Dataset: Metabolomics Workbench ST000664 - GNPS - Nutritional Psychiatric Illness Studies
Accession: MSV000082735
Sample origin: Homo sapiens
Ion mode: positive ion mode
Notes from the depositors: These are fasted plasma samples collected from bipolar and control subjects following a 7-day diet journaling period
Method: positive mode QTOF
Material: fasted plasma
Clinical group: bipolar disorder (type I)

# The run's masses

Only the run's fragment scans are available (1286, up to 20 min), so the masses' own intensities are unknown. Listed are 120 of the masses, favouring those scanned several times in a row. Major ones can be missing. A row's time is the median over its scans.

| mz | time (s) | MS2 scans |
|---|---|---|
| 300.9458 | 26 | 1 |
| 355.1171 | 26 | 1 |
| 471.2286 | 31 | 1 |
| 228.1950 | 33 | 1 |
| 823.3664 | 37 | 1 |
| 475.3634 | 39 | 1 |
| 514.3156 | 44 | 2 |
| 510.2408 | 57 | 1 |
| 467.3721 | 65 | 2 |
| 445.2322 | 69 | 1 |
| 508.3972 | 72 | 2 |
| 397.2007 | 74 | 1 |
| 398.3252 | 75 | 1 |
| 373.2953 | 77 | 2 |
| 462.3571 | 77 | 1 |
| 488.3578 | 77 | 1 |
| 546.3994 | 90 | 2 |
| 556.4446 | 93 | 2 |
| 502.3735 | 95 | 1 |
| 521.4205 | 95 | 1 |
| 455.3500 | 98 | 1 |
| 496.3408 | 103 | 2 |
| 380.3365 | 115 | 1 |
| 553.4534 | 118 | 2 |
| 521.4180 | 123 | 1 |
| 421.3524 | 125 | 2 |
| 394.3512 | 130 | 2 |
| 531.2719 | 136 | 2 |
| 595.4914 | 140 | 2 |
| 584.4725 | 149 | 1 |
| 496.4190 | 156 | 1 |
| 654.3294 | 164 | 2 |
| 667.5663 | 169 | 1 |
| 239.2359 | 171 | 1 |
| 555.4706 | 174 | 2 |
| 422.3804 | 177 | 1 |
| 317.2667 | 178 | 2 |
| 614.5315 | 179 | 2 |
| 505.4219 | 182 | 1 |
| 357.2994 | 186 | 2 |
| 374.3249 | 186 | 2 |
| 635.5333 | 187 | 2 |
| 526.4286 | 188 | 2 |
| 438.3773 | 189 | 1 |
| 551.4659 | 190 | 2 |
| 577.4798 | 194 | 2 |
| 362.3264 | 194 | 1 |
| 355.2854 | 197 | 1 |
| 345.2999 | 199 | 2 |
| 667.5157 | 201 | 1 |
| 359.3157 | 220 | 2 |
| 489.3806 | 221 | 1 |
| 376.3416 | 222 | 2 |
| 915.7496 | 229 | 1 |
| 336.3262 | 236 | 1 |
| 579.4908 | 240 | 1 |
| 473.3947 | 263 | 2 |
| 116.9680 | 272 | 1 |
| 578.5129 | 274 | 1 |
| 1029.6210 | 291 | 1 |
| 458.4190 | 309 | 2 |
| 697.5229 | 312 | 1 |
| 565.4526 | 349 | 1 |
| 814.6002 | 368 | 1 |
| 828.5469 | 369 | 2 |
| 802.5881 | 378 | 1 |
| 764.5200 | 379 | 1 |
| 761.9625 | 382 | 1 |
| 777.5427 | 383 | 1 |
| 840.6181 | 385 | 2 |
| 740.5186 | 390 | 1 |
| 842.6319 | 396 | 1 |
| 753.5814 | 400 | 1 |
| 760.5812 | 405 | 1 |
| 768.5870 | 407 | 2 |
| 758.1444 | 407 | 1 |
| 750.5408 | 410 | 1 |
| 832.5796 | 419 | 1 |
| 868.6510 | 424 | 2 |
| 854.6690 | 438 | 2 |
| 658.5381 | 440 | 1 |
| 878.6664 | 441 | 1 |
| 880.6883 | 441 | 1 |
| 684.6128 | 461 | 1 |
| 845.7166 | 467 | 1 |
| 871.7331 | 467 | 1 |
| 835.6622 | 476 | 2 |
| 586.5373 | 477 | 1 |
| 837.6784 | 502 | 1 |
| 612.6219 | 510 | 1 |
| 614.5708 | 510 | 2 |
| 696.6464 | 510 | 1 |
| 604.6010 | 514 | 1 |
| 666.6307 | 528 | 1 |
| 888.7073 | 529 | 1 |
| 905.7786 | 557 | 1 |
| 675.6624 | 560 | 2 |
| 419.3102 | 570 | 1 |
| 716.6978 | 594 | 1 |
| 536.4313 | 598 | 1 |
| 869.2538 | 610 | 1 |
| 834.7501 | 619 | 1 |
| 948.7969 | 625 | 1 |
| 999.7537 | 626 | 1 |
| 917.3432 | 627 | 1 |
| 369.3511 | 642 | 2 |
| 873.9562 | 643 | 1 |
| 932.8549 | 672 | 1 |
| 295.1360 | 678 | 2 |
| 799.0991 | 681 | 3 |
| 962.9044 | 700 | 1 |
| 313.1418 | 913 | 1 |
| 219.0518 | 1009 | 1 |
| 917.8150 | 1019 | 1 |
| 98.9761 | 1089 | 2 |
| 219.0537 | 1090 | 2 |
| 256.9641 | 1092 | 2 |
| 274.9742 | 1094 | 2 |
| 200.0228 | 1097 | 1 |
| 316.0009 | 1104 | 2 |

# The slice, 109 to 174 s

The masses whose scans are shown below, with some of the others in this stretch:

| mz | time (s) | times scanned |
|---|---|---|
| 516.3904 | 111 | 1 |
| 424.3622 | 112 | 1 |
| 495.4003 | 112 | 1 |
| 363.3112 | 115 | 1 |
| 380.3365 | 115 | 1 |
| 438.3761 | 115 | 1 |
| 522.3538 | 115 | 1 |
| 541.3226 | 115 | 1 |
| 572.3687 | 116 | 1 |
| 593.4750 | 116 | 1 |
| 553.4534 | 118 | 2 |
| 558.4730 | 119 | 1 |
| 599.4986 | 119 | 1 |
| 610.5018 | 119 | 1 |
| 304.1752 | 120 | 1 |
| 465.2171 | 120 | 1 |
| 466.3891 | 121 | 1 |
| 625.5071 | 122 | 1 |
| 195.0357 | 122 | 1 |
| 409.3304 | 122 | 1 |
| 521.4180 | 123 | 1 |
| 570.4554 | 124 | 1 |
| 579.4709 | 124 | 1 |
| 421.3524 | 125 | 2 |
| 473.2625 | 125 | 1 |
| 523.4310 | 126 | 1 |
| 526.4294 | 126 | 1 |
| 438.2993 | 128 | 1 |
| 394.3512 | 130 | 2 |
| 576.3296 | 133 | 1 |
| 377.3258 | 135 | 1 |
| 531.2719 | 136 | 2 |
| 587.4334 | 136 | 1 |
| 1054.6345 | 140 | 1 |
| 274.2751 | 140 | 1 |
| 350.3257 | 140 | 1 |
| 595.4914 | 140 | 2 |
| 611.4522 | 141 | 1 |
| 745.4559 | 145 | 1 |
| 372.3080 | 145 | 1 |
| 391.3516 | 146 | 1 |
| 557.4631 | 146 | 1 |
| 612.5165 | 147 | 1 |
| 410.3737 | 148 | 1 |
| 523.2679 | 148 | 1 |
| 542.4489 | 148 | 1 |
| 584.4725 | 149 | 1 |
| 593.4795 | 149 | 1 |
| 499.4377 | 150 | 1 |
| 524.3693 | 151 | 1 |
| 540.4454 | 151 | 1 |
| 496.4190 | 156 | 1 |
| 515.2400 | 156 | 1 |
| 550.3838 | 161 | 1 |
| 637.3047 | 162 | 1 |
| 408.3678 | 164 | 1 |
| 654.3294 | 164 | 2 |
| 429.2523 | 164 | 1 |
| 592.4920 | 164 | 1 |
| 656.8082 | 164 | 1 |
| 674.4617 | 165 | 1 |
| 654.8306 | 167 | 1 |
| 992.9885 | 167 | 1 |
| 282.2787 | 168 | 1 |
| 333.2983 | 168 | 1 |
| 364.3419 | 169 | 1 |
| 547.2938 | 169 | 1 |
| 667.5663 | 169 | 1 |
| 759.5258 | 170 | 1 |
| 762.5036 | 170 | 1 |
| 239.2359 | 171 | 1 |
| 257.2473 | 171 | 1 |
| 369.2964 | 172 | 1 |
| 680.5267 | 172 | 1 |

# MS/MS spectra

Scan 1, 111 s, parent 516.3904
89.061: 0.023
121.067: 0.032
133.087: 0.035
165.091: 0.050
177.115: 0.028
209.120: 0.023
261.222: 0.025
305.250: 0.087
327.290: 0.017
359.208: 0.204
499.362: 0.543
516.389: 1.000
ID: Ion C28H54NO7+, likely [M+NH4]+ of C28H50O7; structure open. Class: Benzene and substituted derivatives.
Structure candidates for C28H50O7 [M+NH4]+, most likely first:
CCCCCCCCCCc1ccc(OCCOCCOCCOCCOCCOCCO)cc1: 0.08
CCCCCCCC(C)(C)c1ccc(OCCOCCOCCOCCOCCOCCO)cc1 (in silico): 0.03
none of these: 0.89
Peak formulas, by exact mass:
516.389 = C28H54NO7+ (precursor)
499.362 = C28H51O7+ (loss of NH3)
359.208 = C18H31O7+
261.222 = C18H29O+
165.091 = C10H13O2+

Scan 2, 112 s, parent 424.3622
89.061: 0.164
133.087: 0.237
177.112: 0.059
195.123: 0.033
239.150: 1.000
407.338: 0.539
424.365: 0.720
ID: [M+NH4]+ of C22H46O6; probably Laureth-5, CCCCCCCCCCCCOCCOCCOCCOCCOCCO or a near isomer. Class: Organooxygen compounds.
Peak formulas, by exact mass:
424.365 = C22H50NO6+ (precursor)
407.338 = C22H47O6+ (loss of NH3)
239.150 = C10H23O6+

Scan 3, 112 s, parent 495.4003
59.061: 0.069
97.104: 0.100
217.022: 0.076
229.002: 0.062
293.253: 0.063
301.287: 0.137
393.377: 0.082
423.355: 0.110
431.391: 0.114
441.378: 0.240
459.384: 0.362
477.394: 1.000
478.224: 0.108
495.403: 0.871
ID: Ion formula probably C30H55O5+. A better scan would help confirm this.
Peak formulas, by exact mass:
495.403 = C30H55O5+ (precursor)
477.394 = C30H53O4+ (loss of H2O)
459.384 = C30H51O3+ (loss of 2 H2O)
431.391 = C29H51O2+ (loss of CH2O2 + H2O)

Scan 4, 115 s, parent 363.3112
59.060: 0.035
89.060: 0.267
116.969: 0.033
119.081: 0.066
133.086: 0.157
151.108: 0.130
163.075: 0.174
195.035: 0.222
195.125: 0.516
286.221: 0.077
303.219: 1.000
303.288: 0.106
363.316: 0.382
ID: Ion C20H43O5+, likely [M+H]+ of C20H42O5; structure open. Some main peaks are unassigned, so the spectrum may be mixed.

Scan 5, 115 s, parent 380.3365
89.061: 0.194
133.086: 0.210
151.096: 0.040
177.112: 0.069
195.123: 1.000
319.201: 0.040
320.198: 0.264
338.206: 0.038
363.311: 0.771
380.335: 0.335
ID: Appears at about the same time as scan 4, and the two masses fit one molecule, C20H42O5, as [M+H]+ there and [M+NH4]+ here. [M+NH4]+ of C20H42O5; probably 3,6,9,12-Tetraoxatetracosan-1-ol, CCCCCCCCCCCCOCCOCCOCCOCCO or a near isomer. Class: Organooxygen compounds.
Peak formulas, by exact mass:
380.335 = C20H46NO5+ (precursor)
363.311 = C20H43O5+ (loss of NH3)
195.123 = C8H19O5+
151.096 = C6H15O4+

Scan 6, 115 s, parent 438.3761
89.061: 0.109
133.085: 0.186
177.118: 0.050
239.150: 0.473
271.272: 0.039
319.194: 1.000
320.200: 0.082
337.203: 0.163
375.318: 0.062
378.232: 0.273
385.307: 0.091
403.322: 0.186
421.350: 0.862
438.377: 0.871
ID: The ion is C23H52NO6+. A better scan would help confirm this.

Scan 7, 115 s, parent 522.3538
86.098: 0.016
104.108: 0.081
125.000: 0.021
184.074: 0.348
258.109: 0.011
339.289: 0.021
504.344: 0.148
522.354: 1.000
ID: [M+H]+ of LPC 18:1, C26H52NO7P (rule-based lipid annotation).
Peak formulas, by exact mass:
522.354 = C26H53NO7P+ (precursor)
504.344 = C26H51NO6P+ (loss of H2O)
339.289 = C21H39O3+
184.074 = C5H15NO4P+
125.000 = C2H6O4P+
104.108 = C5H14NO+

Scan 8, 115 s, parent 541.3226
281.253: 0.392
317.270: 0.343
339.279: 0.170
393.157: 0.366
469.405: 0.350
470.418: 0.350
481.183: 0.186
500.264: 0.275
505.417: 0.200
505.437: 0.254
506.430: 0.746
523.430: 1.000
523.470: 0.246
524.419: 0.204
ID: Unknown.

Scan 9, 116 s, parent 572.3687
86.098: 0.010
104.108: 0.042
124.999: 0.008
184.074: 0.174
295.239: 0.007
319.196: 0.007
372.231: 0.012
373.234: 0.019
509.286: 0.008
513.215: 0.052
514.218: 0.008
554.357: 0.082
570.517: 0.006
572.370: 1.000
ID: Fragments are those of a lysophosphatidylcholine. Mass fits LPC 22:4, C30H54NO7P, as [M+H]+.
Peak formulas, by exact mass:
572.370 = C30H55NO7P+ (precursor)
373.234 = C16H38O7P+
372.231 = C19H35NO4P+
295.239 = C15H36O3P+
184.074 = C5H15NO4P+
104.108 = C5H14NO+
86.098 = C5H12N+

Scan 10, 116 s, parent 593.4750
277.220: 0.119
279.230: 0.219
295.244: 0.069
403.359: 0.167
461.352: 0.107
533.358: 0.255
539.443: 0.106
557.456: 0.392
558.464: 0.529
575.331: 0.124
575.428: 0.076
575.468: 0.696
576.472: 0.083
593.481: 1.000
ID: Ion formula probably C36H65O6+.
Peak formulas, by exact mass:
593.481 = C36H65O6+ (precursor)
575.468 = C36H63O5+ (loss of H2O)
558.464 = C36H62O4+•
557.456 = C36H61O4+ (loss of 2 H2O)
403.359 = C27H47O2+
295.244 = C22H31+

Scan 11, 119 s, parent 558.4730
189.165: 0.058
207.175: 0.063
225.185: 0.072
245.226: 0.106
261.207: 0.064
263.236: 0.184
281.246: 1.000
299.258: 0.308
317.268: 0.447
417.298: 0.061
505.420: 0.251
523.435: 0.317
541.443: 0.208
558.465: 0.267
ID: Ion formula probably C32H64NO6+.
Peak formulas, by exact mass:
541.443 = C32H61O6+ (loss of NH3)
523.435 = C32H59O5+ (loss of H2O + NH3)
317.268 = C18H37O4+
299.258 = C18H35O3+
281.246 = C18H33O2+
263.236 = C18H31O+
261.207 = C14H29O4+
245.226 = C18H29+
225.185 = C14H25O2+
207.175 = C14H23O+
189.165 = C14H21+

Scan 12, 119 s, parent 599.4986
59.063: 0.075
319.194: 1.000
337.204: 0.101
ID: Ion formula probably C34H67N2O6+. Another ion of the same compound would help confirm this.

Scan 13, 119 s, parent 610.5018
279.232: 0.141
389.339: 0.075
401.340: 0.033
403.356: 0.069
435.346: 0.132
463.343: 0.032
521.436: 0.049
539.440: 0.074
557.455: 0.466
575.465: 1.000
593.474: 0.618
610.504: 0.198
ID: Ion C36H68NO6+, likely [M+NH4]+ of C36H64O6; structure open.
Peak formulas, by exact mass:
610.504 = C36H68NO6+ (precursor)
575.465 = C36H63O5+ (loss of H2O + NH3)
557.455 = C36H61O4+ (loss of 2 H2O + NH3)
521.436 = C36H57O2+
435.346 = C27H47O4+
403.356 = C27H47O2+
279.232 = C18H31O2+

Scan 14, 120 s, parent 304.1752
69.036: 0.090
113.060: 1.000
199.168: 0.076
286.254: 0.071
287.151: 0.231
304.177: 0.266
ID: Likely C=C(C)C(=O)OCCOCCOCCOC(=O)C(=C)C (C14H22O6, [M+NH4]+). Class: Carboxylic acids and derivatives.
Structure candidates for C14H22O6 [M+NH4]+, most likely first:
C=C(C)C(=O)OCCOCCOCCOC(=O)C(=C)C: 0.79
none of these: 0.21
Peak formulas, by exact mass:
304.177 = C14H26NO6+ (precursor)
287.151 = C14H23O6+ (loss of NH3)
199.168 = C12H23O2+
113.060 = C6H9O2+ (piece *CCOC(=O)C(=C)C)

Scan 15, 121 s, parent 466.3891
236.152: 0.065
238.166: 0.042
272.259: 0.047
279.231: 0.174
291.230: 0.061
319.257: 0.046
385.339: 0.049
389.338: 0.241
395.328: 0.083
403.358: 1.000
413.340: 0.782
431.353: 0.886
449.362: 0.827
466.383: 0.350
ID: Tentatively the lipid FA 28:4;O2 (C28H48O4, [M+NH4]+).
Peak formulas, by exact mass:
449.362 = C28H49O4+ (loss of NH3)
431.353 = C28H47O3+ (loss of H2O + NH3)
413.340 = C28H45O2+ (loss of 2 H2O + NH3)
403.358 = C27H47O2+ (loss of CH5NO2)
279.231 = C18H31O2+
272.259 = C16H34NO2+

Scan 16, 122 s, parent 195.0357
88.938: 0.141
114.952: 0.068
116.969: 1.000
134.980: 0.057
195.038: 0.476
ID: Reads as inorganic or metal-containing ion.

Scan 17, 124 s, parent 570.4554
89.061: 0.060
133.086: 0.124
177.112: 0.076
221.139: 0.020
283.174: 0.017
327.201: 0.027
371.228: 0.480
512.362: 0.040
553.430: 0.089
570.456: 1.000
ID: Ion C29H64NO9+, likely [M+NH4]+ of C29H60O9; structure open. Class: Organooxygen compounds.
Structure candidates for C29H60O9 [M+NH4]+, most likely first:
CCCCCCCCCCCC(C)OCCOCCOCCOCCOCCOCCOCCOCCO: 0.23
CCCCCCCCCCCCCOCCOCCOCCOCCOCCOCCOCCOCCO: 0.06
CCCCCCC(CCCCCC)OCCOCCOCCOCCOCCOCCOCCOCCO (in silico): 0.03
none of these: 0.68
Peak formulas, by exact mass:
570.456 = C29H64NO9+ (precursor)
553.430 = C29H61O9+ (loss of NH3)
371.228 = C16H35O9+
327.201 = C14H31O8+
221.139 = C10H21O5+
177.112 = C8H17O4+
133.086 = C6H13O3+
89.061 = C4H9O2+

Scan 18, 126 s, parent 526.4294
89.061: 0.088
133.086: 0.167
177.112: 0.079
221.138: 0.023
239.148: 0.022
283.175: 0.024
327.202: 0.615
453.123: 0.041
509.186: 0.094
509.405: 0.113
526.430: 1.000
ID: Ion C27H60NO8+, likely [M+NH4]+ of C27H56O8; structure open. Class: Organooxygen compounds.
Peak formulas, by exact mass:
526.430 = C27H60NO8+ (precursor)
509.405 = C27H57O8+ (loss of NH3)
327.202 = C14H31O8+

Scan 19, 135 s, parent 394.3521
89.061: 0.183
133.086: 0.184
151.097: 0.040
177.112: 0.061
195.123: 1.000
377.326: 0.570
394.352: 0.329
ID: Ion C21H48NO5+, likely [M+NH4]+ of C21H44O5; structure open. Class: Organooxygen compounds.
Structure candidates for C21H44O5 [M+NH4]+, most likely first:
2-[2-[2-(2-tridecoxyethoxy)ethoxy]ethoxy]ethanol, CCCCCCCCCCCCCOCCOCCOCCOCCO: 0.26
2-[2-[2-[2-(11-methyldodecoxy)ethoxy]ethoxy]ethoxy]ethanol, CC(C)CCCCCCCCCCOCCOCCOCCOCCO: 0.03
none of these: 0.71
Peak formulas, by exact mass:
394.352 = C21H48NO5+ (precursor)
377.326 = C21H45O5+ (loss of NH3)
195.123 = C8H19O5+
151.097 = C6H15O4+

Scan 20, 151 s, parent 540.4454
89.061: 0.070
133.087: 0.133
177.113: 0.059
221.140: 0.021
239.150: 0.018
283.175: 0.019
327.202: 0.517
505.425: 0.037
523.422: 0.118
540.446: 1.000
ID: Ion C28H62NO8+, likely [M+NH4]+ of C28H58O8; structure open.
Structure candidates for C28H58O8 [M+NH4]+, most likely first:
CCCCCCCCCCCCCCOCCOCCOCCOCCOCCOCCOCCO: 0.26
CCCCCCCCCCCCC(C)OCCOCCOCCOCCOCCOCCOCCO (in silico): 0.06
none of these: 0.68
Peak formulas, by exact mass:
540.446 = C28H62NO8+ (precursor)
523.422 = C28H59O8+ (loss of NH3)
327.202 = C14H31O8+

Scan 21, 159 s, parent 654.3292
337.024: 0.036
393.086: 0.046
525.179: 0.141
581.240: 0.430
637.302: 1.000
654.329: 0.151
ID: Ion formula probably C33H54NO8P2+.

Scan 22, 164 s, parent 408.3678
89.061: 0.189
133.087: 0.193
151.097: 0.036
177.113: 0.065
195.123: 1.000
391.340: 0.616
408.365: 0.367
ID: [M+NH4]+ of C22H46O5; a weak lead is 2-[2-[2-(2-tetradecoxyethoxy)ethoxy]ethoxy]ethanol, CCCCCCCCCCCCCCOCCOCCOCCOCCO or something close to it. Class: Organooxygen compounds.
Peak formulas, by exact mass:
408.365 = C22H50NO5+ (precursor)
391.340 = C22H47O5+ (loss of NH3)
195.123 = C8H19O5+

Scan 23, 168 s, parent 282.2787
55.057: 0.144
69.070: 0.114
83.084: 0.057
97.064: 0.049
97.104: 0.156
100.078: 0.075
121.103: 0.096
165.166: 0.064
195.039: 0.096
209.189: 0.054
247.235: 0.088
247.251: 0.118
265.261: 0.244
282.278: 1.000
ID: Ion formula probably C18H36NO+.

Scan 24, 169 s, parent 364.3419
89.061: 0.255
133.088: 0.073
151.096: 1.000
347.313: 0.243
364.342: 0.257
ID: [M+NH4]+ of C20H42O4; probably 2-[2-(2-tetradecoxyethoxy)ethoxy]ethanol, CCCCCCCCCCCCCCOCCOCCOCCO or a near isomer. Class: Organooxygen compounds.
Peak formulas, by exact mass:
364.342 = C20H46NO4+ (precursor)
151.096 = C6H15O4+

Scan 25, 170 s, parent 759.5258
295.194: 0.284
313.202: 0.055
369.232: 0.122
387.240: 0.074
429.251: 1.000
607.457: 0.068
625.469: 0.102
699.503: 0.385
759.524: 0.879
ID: Formula candidates: C40H76N2O9P+ 0.09.

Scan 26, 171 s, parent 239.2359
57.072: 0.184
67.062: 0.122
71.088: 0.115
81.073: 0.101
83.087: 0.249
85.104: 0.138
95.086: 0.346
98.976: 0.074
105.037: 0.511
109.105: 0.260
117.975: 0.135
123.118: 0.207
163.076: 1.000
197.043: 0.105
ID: Small ions: 123.118 C9H15+, 95.086 C7H11+.

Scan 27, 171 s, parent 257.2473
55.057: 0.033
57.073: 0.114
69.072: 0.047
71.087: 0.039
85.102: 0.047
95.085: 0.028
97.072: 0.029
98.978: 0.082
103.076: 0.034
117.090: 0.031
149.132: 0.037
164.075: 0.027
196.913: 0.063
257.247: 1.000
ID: Ion formula probably C16H33O2+.

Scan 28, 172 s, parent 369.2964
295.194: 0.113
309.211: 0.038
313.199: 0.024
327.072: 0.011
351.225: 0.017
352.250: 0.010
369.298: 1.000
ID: Elutes with scan 24, and the two masses fit one molecule, C20H42O4, as [M+NH4]+ there and [M+Na]+ here. So this ion is probably C20H42NaO4+.

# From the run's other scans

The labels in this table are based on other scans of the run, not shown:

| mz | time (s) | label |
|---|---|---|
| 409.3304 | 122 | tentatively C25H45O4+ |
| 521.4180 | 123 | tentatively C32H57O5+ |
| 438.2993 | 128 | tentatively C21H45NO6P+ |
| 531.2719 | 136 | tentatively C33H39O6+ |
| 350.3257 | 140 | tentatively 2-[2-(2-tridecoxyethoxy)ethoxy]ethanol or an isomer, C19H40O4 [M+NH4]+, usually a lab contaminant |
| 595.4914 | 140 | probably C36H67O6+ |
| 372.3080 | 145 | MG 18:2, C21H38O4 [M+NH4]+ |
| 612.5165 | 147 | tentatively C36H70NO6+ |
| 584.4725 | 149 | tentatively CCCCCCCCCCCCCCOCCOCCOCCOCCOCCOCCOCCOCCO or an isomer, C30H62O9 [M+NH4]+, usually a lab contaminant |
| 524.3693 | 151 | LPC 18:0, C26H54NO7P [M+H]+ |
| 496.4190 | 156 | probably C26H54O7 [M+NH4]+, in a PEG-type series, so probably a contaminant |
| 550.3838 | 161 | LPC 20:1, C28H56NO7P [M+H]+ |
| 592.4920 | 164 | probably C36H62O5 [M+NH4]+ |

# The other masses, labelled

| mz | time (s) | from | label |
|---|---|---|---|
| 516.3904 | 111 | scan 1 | probably C28H50O7 [M+NH4]+ |
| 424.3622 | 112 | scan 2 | likely Laureth-5 or an isomer, C22H46O6 [M+NH4]+, usually a lab contaminant |
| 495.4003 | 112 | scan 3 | tentatively C30H55O5+ |
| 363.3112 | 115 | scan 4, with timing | probably [M+H]+ of the molecule that gives 380.3365 (likely 3,6,9,12-Tetraoxatetracosan-1-ol or an isomer), usually a lab contaminant |
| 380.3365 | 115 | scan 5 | likely 3,6,9,12-Tetraoxatetracosan-1-ol or an isomer, C20H42O5 [M+NH4]+, usually a lab contaminant |
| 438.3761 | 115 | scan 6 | probably C23H52NO6+ |
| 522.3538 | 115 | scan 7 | LPC 18:1, C26H52NO7P [M+H]+ |
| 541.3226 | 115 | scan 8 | unknown |
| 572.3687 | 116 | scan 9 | LPC 22:4, C30H54NO7P [M+H]+ |
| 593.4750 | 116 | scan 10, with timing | probably [M+H]+ of the molecule that gives 610.5018 (C36H64O6) |
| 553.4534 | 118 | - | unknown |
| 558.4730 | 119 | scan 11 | tentatively C32H64NO6+ |
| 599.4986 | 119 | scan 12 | tentatively C34H67N2O6+ |
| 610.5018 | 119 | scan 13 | probably C36H64O6 [M+NH4]+ |
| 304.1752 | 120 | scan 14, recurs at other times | likely C=C(C)C(=O)OCCOCCOCCOC(=O)C(=C)C, C14H22O6 [M+NH4]+, usually a lab contaminant (perhaps background, or a peak's tail) |
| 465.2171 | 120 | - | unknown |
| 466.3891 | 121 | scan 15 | tentatively FA 28:4;O2, C28H48O4 [M+NH4]+ |
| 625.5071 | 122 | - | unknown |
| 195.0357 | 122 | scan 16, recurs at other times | probably an inorganic or metal-containing ion (perhaps background, or a peak's tail) |
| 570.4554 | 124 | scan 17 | probably C29H60O9 [M+NH4]+ |
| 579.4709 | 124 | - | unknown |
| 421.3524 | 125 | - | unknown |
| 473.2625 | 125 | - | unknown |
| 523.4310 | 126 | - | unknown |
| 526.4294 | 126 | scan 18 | probably C27H56O8 [M+NH4]+ |
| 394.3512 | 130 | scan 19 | probably C21H44O5 [M+NH4]+ |
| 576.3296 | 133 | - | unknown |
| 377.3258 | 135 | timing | probably [M+H]+ of the molecule that gives 394.3512 (C21H44O5) |
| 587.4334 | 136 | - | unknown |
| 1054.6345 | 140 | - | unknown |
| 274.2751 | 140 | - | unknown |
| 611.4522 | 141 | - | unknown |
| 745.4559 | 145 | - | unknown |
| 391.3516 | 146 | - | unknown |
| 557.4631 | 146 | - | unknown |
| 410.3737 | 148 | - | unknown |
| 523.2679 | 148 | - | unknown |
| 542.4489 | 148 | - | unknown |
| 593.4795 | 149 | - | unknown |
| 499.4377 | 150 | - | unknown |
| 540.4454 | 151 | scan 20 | probably C28H58O8 [M+NH4]+, in a PEG-type series, so probably a contaminant |
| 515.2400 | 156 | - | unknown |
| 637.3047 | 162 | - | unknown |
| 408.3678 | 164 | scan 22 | tentatively 2-[2-[2-(2-tetradecoxyethoxy)ethoxy]ethoxy]ethanol or an isomer, C22H46O5 [M+NH4]+, usually a lab contaminant |
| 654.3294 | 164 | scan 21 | tentatively C33H54NO8P2+ |
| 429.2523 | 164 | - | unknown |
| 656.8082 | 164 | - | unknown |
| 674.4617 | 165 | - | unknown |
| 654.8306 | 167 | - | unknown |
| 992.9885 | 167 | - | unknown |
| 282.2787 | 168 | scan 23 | tentatively C18H36NO+ |
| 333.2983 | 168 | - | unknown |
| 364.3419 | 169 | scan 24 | likely 2-[2-(2-tetradecoxyethoxy)ethoxy]ethanol or an isomer, C20H42O4 [M+NH4]+, usually a lab contaminant |
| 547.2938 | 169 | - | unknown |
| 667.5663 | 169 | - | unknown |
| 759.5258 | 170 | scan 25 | unknown |
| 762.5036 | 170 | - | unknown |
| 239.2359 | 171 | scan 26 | unknown |
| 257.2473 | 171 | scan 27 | tentatively C16H33O2+ |
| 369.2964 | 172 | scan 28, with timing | probably [M+Na]+ of the molecule that gives 364.3419 (likely 2-[2-(2-tetradecoxyethoxy)ethoxy]ethanol or an isomer), usually a lab contaminant |
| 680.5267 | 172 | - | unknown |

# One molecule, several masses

- At 115 s, 2 masses probably come from one molecule, likely 3,6,9,12-Tetraoxatetracosan-1-ol or an isomer (C20H42O5), usually a lab contaminant: 380.3365 [M+NH4]+ and 363.3112 [M+H]+.
- At 119 s, 2 masses probably come from one molecule, C36H64O6: 610.5018 [M+NH4]+ and 593.4750 [M+H]+.
- At 130 s, 2 masses probably come from one molecule, C21H44O5: 394.3512 [M+NH4]+ and 377.3258 [M+H]+.
- At 169 s, 2 masses probably come from one molecule, likely 2-[2-(2-tetradecoxyethoxy)ethoxy]ethanol or an isomer (C20H42O4), usually a lab contaminant: 364.3419 [M+NH4]+ and 369.2964 [M+Na]+.